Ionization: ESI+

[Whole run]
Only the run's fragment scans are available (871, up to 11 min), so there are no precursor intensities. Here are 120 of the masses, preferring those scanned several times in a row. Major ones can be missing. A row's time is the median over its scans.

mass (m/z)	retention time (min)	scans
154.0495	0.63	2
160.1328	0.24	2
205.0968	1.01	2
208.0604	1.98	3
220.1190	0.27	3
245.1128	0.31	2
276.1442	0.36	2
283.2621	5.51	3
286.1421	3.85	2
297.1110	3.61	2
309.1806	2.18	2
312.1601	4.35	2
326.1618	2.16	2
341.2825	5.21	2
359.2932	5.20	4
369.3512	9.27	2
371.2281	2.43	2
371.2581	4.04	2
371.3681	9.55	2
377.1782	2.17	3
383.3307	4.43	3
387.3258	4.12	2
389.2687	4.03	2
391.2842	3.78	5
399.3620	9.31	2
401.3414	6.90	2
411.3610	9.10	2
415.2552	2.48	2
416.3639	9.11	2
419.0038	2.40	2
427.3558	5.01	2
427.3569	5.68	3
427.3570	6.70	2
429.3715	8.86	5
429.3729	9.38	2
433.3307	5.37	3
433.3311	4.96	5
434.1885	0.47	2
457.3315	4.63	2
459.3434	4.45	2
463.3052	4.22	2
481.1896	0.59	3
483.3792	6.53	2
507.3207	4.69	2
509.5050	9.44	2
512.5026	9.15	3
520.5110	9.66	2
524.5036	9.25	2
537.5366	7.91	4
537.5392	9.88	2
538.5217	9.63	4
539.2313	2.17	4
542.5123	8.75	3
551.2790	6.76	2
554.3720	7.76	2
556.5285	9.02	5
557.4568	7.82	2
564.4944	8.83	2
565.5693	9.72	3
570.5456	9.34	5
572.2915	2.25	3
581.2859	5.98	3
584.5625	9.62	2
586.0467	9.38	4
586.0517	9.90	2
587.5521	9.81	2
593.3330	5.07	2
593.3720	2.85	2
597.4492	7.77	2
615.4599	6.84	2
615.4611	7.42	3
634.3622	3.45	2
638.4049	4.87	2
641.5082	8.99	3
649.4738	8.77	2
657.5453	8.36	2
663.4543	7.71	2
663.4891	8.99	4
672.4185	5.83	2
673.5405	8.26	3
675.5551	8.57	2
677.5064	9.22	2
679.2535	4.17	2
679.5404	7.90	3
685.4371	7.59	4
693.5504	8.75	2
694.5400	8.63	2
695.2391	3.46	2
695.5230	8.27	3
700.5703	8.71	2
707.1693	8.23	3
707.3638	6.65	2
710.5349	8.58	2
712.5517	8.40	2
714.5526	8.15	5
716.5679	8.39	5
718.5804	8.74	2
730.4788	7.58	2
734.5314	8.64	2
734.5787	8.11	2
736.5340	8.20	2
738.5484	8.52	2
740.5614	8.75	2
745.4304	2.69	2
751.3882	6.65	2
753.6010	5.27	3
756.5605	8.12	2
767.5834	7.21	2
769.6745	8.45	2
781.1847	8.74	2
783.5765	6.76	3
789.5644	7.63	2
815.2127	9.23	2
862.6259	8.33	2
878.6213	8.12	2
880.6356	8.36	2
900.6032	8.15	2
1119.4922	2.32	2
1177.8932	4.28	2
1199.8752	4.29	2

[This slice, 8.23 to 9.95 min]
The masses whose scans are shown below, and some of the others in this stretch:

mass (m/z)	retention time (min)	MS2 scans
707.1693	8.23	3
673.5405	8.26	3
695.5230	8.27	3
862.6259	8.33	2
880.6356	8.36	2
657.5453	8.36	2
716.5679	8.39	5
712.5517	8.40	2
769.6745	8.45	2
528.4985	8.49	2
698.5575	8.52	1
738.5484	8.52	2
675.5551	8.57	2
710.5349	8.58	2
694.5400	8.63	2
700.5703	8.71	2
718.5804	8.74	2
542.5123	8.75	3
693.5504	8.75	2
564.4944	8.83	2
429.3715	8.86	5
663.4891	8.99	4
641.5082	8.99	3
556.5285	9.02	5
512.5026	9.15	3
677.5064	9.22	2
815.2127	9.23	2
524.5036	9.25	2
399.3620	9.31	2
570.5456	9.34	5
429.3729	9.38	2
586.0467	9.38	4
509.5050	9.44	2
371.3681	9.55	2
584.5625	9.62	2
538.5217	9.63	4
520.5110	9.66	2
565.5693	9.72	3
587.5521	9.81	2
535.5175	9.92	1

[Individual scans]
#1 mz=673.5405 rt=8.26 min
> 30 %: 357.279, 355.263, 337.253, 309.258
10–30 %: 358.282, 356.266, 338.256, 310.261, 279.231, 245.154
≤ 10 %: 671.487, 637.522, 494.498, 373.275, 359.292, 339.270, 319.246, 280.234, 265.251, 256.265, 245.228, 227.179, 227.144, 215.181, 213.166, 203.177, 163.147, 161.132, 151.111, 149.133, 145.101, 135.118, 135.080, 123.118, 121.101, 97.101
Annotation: Best ion formula, uncertain: C42H73O6+. This scan alone may not settle the call.
Peak formulas, by exact mass:
  97.101 C7H13+
  121.101 C9H13+
  123.118 C9H15+
  135.118 C10H15+
  145.101 C11H13+
  149.133 C11H17+
  161.132 C12H17+
  163.147 C12H19+
  227.144 C16H19O+
  227.179 C17H23+
  245.154 C16H21O2+
  265.251 C18H33O+
  279.231 C18H31O2+
  309.258 C23H33+
  319.246 C17H35O5+
  337.253 C24H33O+
  339.270 C24H35O+
  355.263 C24H35O2+
  357.279 C24H37O2+
  373.275 C24H37O3+

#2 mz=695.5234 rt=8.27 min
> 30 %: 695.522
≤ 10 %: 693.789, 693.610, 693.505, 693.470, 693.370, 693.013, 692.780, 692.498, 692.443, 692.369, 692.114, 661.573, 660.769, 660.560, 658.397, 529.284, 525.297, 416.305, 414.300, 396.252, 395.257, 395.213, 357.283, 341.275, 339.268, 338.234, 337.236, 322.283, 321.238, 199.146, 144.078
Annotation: Best ion formula, uncertain: C42H72NaO6+. This scan alone may not settle the call.

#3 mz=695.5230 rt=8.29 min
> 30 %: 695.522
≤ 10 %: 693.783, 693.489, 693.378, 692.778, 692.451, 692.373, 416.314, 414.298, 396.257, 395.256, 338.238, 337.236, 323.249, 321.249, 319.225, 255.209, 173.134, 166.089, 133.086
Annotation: Best ion formula, uncertain: C42H72NaO6+. This scan alone may not settle the call.
Peak formulas, by exact mass:
  173.134 C13H17+
  395.256 C24H36NaO3+
  695.522 C42H72NaO6+ (precursor)

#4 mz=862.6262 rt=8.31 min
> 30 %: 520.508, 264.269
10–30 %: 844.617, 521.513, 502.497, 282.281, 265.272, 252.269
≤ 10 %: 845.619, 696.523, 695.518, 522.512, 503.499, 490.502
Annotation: Lipid Hex2Cer 18:1;O2/16:0 (C46H87NO13, [M+H]+), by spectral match. Belongs to dihexosylceramide.
Peak formulas, by exact mass:
  252.269 C17H34N+
  264.269 C18H34N+
  282.281 C18H36NO+
  490.502 C33H64NO+
  502.497 C34H64NO+
  520.508 C34H66NO2+
  844.617 C46H86NO12+ (H2O lost)

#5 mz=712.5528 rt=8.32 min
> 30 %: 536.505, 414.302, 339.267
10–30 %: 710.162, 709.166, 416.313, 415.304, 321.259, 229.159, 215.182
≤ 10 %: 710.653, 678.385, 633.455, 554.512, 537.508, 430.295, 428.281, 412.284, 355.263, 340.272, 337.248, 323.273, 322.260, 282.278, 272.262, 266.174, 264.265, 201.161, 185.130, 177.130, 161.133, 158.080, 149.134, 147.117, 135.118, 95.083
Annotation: [M+H]+ of C44H73NO6; a weak lead is CCCCCC=CCC=CCCCCCCCC(=O)OC1CCC2(C)C(CCC3C2CC(O)C2(C)C(C(C)CCC(=O)NCC(=O)O)CCC32)C1 or something close to it. Class: Steroids and steroid derivatives. This scan alone may not settle the call.
Possible structures for C44H73NO6 [M+H]+ (probability):
  CCCCCC=CCC=CCCCCCCCC(=O)OC1CCC2(C)C(CCC3C2CC(O)C2(C)C(C(C)CCC(=O)NCC(=O)O)CCC32)C1, p=0.31
  CCCCCC=CCC=CCCCCCCCC(=O)OC1CCC2(C)C(C1)CC(O)C1C2CCC2(C)C(C(C)CCC(=O)NCC(=O)O)CCC12 (in silico), p=0.03
  not listed, p=0.66
Peak formulas, by exact mass:
  147.117 C11H15+
  158.080 C7H12NO3+
  161.133 C12H17+
  185.130 C14H17+
  201.161 C15H21+
  229.159 C16H21O+
  264.265 C18H34N+
  266.174 C15H24NO3+
  282.278 C18H36NO+
  321.259 C24H33+
  323.273 C24H35+
  339.267 C24H35O+
  355.263 C24H35O2+
  412.284 C26H38NO3+
  414.302 C26H40NO3+
  416.313 C26H42NO3+
  428.281 C26H38NO4+
  430.295 C26H40NO4+
  536.505 C34H66NO3+
  554.512 C34H68NO4+

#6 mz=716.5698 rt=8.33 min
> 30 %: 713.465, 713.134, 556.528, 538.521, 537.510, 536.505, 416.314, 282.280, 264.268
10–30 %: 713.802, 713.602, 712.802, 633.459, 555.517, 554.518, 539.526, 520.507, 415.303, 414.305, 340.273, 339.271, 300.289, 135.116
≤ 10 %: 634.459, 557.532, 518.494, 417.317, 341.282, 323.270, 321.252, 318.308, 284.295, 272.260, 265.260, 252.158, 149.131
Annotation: Best ion formula, uncertain: C40H78NO9+.
Peak formulas, by exact mass:
  135.116 C10H15+
  149.131 C11H17+
  252.158 C14H22NO3+
  264.268 C18H34N+
  272.260 C16H34NO2+
  282.280 C18H36NO+
  284.295 C18H38NO+
  300.289 C18H38NO2+
  323.270 C24H35+
  339.271 C24H35O+
  341.282 C24H37O+
  415.303 C23H43O6+
  518.494 C34H64NO2+
  520.507 C34H66NO2+
  536.505 C34H66NO3+
  538.521 C34H68NO3+
  554.518 C34H68NO4+
  555.517 C38H67O2+
  556.528 C34H70NO4+

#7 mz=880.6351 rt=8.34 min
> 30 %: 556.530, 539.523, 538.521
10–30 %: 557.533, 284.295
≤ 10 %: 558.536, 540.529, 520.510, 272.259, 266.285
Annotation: Best ion formula, uncertain: C46H90NO14+. This ion alone may not settle the call.
Peak formulas, by exact mass:
  266.285 C18H36N+
  272.259 C16H34NO2+
  284.295 C18H38NO+
  520.510 C34H66NO2+
  538.521 C34H68NO3+
  556.530 C34H70NO4+

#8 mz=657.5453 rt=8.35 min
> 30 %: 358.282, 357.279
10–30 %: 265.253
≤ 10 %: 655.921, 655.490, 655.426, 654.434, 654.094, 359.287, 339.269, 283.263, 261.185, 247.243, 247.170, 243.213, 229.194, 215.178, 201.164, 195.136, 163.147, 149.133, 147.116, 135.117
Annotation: C42H73O5+; most likely C42H72O5 as [M+H]+. No structure assigned. Class: Steroids and steroid derivatives.
Peak formulas, by exact mass:
  149.133 C11H17+
  163.147 C12H19+
  201.164 C15H21+
  215.178 C16H23+
  247.243 C18H31+
  261.185 C17H25O2+
  265.253 C18H33O+
  283.263 C18H35O2+
  357.279 C24H37O2+

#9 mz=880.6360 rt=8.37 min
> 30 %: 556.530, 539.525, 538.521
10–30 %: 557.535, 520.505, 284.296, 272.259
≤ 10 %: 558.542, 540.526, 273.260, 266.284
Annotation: Best ion formula, uncertain: C46H90NO14+. This ion alone may not settle the call.
Peak formulas, by exact mass:
  266.284 C18H36N+
  272.259 C16H34NO2+
  284.296 C18H38NO+
  520.505 C34H66NO2+
  538.521 C34H68NO3+
  556.530 C34H70NO4+

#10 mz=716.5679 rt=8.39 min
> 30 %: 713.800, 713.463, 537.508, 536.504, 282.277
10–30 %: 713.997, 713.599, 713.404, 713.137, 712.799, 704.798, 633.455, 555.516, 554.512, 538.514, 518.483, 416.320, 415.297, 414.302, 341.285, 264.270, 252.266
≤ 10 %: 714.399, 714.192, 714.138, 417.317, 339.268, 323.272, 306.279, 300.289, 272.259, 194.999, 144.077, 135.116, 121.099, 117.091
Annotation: Likely the lipid HexCer 34:1;O3 (C40H77NO9, [M+H]+).
Peak formulas, by exact mass:
  117.091 C6H13O2+
  135.116 C10H15+
  252.266 C17H34N+
  264.270 C18H34N+
  272.259 C16H34NO2+
  282.277 C18H36NO+
  300.289 C18H38NO2+
  306.279 C20H36NO+
  323.272 C24H35+
  339.268 C24H35O+
  341.285 C24H37O+
  417.317 C23H45O6+
  536.504 C34H66NO3+
  554.512 C34H68NO4+
  555.516 C38H67O2+

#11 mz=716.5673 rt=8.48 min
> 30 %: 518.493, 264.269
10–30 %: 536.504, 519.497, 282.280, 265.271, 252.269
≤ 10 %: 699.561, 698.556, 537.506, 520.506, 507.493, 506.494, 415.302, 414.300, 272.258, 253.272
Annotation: C40H78NO9+; most likely C40H77NO9 as [M+H]+. No structure assigned. Class: Sphingolipids.
Peak formulas, by exact mass:
  252.269 C17H34N+
  264.269 C18H34N+
  272.258 C16H34NO2+
  282.280 C18H36NO+
  506.494 C33H64NO2+
  518.493 C34H64NO2+
  520.506 C34H66NO2+
  536.504 C34H66NO3+
  698.556 C40H76NO8+ (H2O lost)

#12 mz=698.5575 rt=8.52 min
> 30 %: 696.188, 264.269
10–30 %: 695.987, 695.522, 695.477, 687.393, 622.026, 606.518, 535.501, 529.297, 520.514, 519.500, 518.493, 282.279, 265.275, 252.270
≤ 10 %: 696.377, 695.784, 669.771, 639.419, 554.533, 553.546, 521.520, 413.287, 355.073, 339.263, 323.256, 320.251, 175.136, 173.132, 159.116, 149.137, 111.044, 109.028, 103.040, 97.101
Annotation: The fragments point to hexosylceramide: HexCer 18:1;O2/16:1, C40H75NO8, [M+H]+.
Peak formulas, by exact mass:
  97.101 C7H13+
  103.040 C4H7O3+
  109.028 C6H5O2+
  111.044 C6H7O2+
  159.116 C12H15+
  173.132 C13H17+
  252.270 C17H34N+
  264.269 C18H34N+
  282.279 C18H36NO+
  323.256 C20H35O3+
  413.287 C23H41O6+
  518.493 C34H64NO2+
  535.501 C35H67O3+
  554.533 C38H68NO+

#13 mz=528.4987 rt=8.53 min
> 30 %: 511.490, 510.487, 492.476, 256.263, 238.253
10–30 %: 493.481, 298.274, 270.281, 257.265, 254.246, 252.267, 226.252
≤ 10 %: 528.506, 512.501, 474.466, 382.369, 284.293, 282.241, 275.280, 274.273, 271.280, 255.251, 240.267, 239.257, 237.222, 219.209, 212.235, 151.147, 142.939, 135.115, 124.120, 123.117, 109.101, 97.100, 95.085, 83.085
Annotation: C32H66NO4+; most likely C32H65NO4 as [M+H]+. No structure assigned. Class: Sphingolipids.
Peak formulas, by exact mass:
  95.085 C7H11+
  97.100 C7H13+
  109.101 C8H13+
  123.117 C9H15+
  212.235 C14H30N+
  219.209 C16H27+
  226.252 C15H32N+
  237.222 C16H29O+
  238.253 C16H32N+
  252.267 C17H34N+
  254.246 C16H32NO+
  256.263 C16H34NO+
  270.281 C17H36NO+
  274.273 C16H36NO2+
  282.241 C17H32NO2+
  284.293 C18H38NO+
  298.274 C18H36NO2+
  382.369 C24H48NO2+
  474.466 C32H60NO+ (3 H2O lost)
  492.476 C32H62NO2+ (2 H2O lost)
  510.487 C32H64NO3+ (H2O lost)

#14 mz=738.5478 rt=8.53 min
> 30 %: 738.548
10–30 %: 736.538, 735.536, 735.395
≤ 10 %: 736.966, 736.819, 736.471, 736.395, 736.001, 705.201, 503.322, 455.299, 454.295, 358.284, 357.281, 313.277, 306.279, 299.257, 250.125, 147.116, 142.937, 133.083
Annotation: The ion is C40H77NNaO9+. This ion alone may not settle the call.

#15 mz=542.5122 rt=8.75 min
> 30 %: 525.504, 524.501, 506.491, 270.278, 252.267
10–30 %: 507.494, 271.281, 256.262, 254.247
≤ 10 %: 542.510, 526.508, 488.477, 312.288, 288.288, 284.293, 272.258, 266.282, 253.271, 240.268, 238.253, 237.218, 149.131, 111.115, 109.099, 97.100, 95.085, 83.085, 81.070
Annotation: C33H68NO4+; most likely C33H67NO4 as [M+H]+. No structure assigned. Class: Sphingolipids.
Peak formulas, by exact mass:
  95.085 C7H11+
  97.100 C7H13+
  237.218 C16H29O+
  238.253 C16H32N+
  240.268 C16H34N+
  252.267 C17H34N+
  254.247 C16H32NO+
  256.262 C16H34NO+
  266.282 C18H36N+
  270.278 C17H36NO+
  284.293 C18H38NO+
  288.288 C17H38NO2+
  312.288 C19H38NO2+
  506.491 C33H64NO2+ (2 H2O lost)
  524.501 C33H66NO3+ (H2O lost)
  542.510 C33H68NO4+ (precursor)

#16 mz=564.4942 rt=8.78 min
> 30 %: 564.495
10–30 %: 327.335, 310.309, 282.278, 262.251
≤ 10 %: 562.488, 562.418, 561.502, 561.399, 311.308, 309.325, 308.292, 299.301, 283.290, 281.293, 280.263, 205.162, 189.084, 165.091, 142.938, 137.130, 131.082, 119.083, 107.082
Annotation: Elutes with scan 15, and the two masses fit one molecule, C33H67NO4, as [M+H]+ there and [M+Na]+ here. [M+Na]+ of Cer 33:0;O3, C33H67NO4. This ion alone may not settle the call.
Peak formulas, by exact mass:
  165.091 C10H13O2+
  282.278 C18H36NO+
  310.309 C20H40NO+
  564.495 C33H67NNaO4+ (precursor)

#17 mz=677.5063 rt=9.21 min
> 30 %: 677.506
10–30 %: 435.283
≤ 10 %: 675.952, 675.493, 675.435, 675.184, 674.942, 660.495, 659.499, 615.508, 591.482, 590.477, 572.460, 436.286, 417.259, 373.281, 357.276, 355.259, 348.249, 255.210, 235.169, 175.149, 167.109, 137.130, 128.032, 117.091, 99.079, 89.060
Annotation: C37H70N2NaO7+; most likely C37H70N2O7 as [M+Na]+. No structure assigned. Class: Carboxylic acids and derivatives.
Possible structures for C37H70N2O7 [M+Na]+ (probability):
  CC(C)CCCCCCCCCCCC(=O)OC(CCCCCCCCCCCC(C)C)CC(=O)NCC(=O)NC(CO)C(=O)O, p=0.48
  NAGlySer 15:0/17:0, CCCCCCCCCCCCCCC(=O)OC(CCCCCCCC)CCCCCCCC(=O)NCC(=O)NC(CO)C(=O)O, p=0.07
  CCCC(C)CCCCCCCCCC(CC(=O)NCC(=O)NC(CO)C(=O)O)OC(=O)CCCCCCCCCCCC(C)C, p=0.05
  not listed, p=0.40
Peak formulas, by exact mass:
  99.079 C6H11O+
  117.091 C6H13O2+
  128.032 C3H7NNaO3+
  175.149 C13H19+
  373.281 C21H38N2NaO2+
  435.283 C22H40N2NaO5+
  615.508 C36H68N2NaO4+ (CH2O3 lost)
  659.499 C37H68N2NaO6+ (H2O lost)
  677.506 C37H70N2NaO7+ (precursor)

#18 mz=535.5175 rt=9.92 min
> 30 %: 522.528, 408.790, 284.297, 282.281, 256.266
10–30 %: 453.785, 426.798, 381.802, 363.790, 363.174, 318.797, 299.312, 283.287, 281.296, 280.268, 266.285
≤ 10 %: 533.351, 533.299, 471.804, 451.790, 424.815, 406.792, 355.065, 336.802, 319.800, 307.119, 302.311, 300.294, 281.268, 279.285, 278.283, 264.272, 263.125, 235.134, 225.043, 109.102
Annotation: Fragments with one fitting formula: 109.102 C8H13+.

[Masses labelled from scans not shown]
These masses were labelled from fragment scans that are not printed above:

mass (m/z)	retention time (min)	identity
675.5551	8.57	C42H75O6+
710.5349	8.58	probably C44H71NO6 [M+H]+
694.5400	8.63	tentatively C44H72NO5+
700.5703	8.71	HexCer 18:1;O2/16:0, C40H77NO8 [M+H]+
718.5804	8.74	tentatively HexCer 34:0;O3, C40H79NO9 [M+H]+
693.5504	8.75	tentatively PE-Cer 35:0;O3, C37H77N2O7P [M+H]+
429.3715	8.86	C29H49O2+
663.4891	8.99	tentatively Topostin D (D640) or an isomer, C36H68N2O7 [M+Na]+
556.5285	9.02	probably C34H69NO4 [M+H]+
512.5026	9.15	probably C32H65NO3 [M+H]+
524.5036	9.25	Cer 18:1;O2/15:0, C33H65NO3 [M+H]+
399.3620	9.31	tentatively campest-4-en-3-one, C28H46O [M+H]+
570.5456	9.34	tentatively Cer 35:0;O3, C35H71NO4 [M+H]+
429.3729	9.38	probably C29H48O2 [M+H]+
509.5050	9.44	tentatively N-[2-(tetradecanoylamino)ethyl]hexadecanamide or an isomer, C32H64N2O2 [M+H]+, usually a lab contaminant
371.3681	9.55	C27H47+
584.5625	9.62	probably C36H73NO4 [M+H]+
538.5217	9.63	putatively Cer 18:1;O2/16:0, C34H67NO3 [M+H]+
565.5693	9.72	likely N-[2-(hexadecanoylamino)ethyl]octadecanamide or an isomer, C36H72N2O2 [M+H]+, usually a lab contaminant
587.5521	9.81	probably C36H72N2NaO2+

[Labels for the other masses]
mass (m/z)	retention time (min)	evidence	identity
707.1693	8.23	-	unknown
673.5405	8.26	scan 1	tentatively C42H73O6+
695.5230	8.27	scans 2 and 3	tentatively C42H72NaO6+
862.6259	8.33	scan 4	putatively Hex2Cer 18:1;O2/16:0, C46H87NO13 [M+H]+
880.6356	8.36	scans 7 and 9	tentatively C46H90NO14+
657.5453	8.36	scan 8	probably C42H72O5 [M+H]+
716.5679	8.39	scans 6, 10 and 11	likely HexCer 34:1;O3, C40H77NO9 [M+H]+
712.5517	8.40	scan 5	tentatively CCCCCC=CCC=CCCCCCCCC(=O)OC1CCC2(C)C(CCC3C2CC(O)C2(C)C(C(C)CCC(=O)NCC(=O)O)CCC32)C1 or an isomer, C44H73NO6 [M+H]+
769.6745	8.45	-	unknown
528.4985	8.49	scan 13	probably C32H65NO4 [M+H]+
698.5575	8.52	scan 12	HexCer 18:1;O2/16:1, C40H75NO8 [M+H]+
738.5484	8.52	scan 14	probably C40H77NNaO9+
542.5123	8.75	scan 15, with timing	probably [M+H]+ of the molecule that gives 564.4944 (likely Cer 33:0;O3)
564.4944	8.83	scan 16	likely Cer 33:0;O3, C33H67NO4 [M+Na]+
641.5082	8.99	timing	probably [M+H]+ of the molecule that gives 663.4891 (tentatively Topostin D (D640) or an isomer)
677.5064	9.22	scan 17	probably C37H70N2O7 [M+Na]+
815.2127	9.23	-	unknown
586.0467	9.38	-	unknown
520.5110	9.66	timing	probably [M+H-H2O]+ of the molecule that gives 538.5217 (putatively Cer 18:1;O2/16:0)
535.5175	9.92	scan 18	unknown

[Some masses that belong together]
- At 8.83 min, 2 masses probably come from one molecule, likely Cer 33:0;O3 (C33H67NO4): 564.4944 [M+Na]+ and 542.5123 [M+H]+.
- At 8.99 min, 2 masses probably come from one molecule, tentatively Topostin D (D640) or an isomer (C36H68N2O7): 663.4891 [M+Na]+ and 641.5082 [M+H]+.
- At 9.63 min, 2 masses probably come from one molecule, putatively Cer 18:1;O2/16:0 (C34H67NO3): 538.5217 [M+H]+ and 520.5110 [M+H-H2O]+.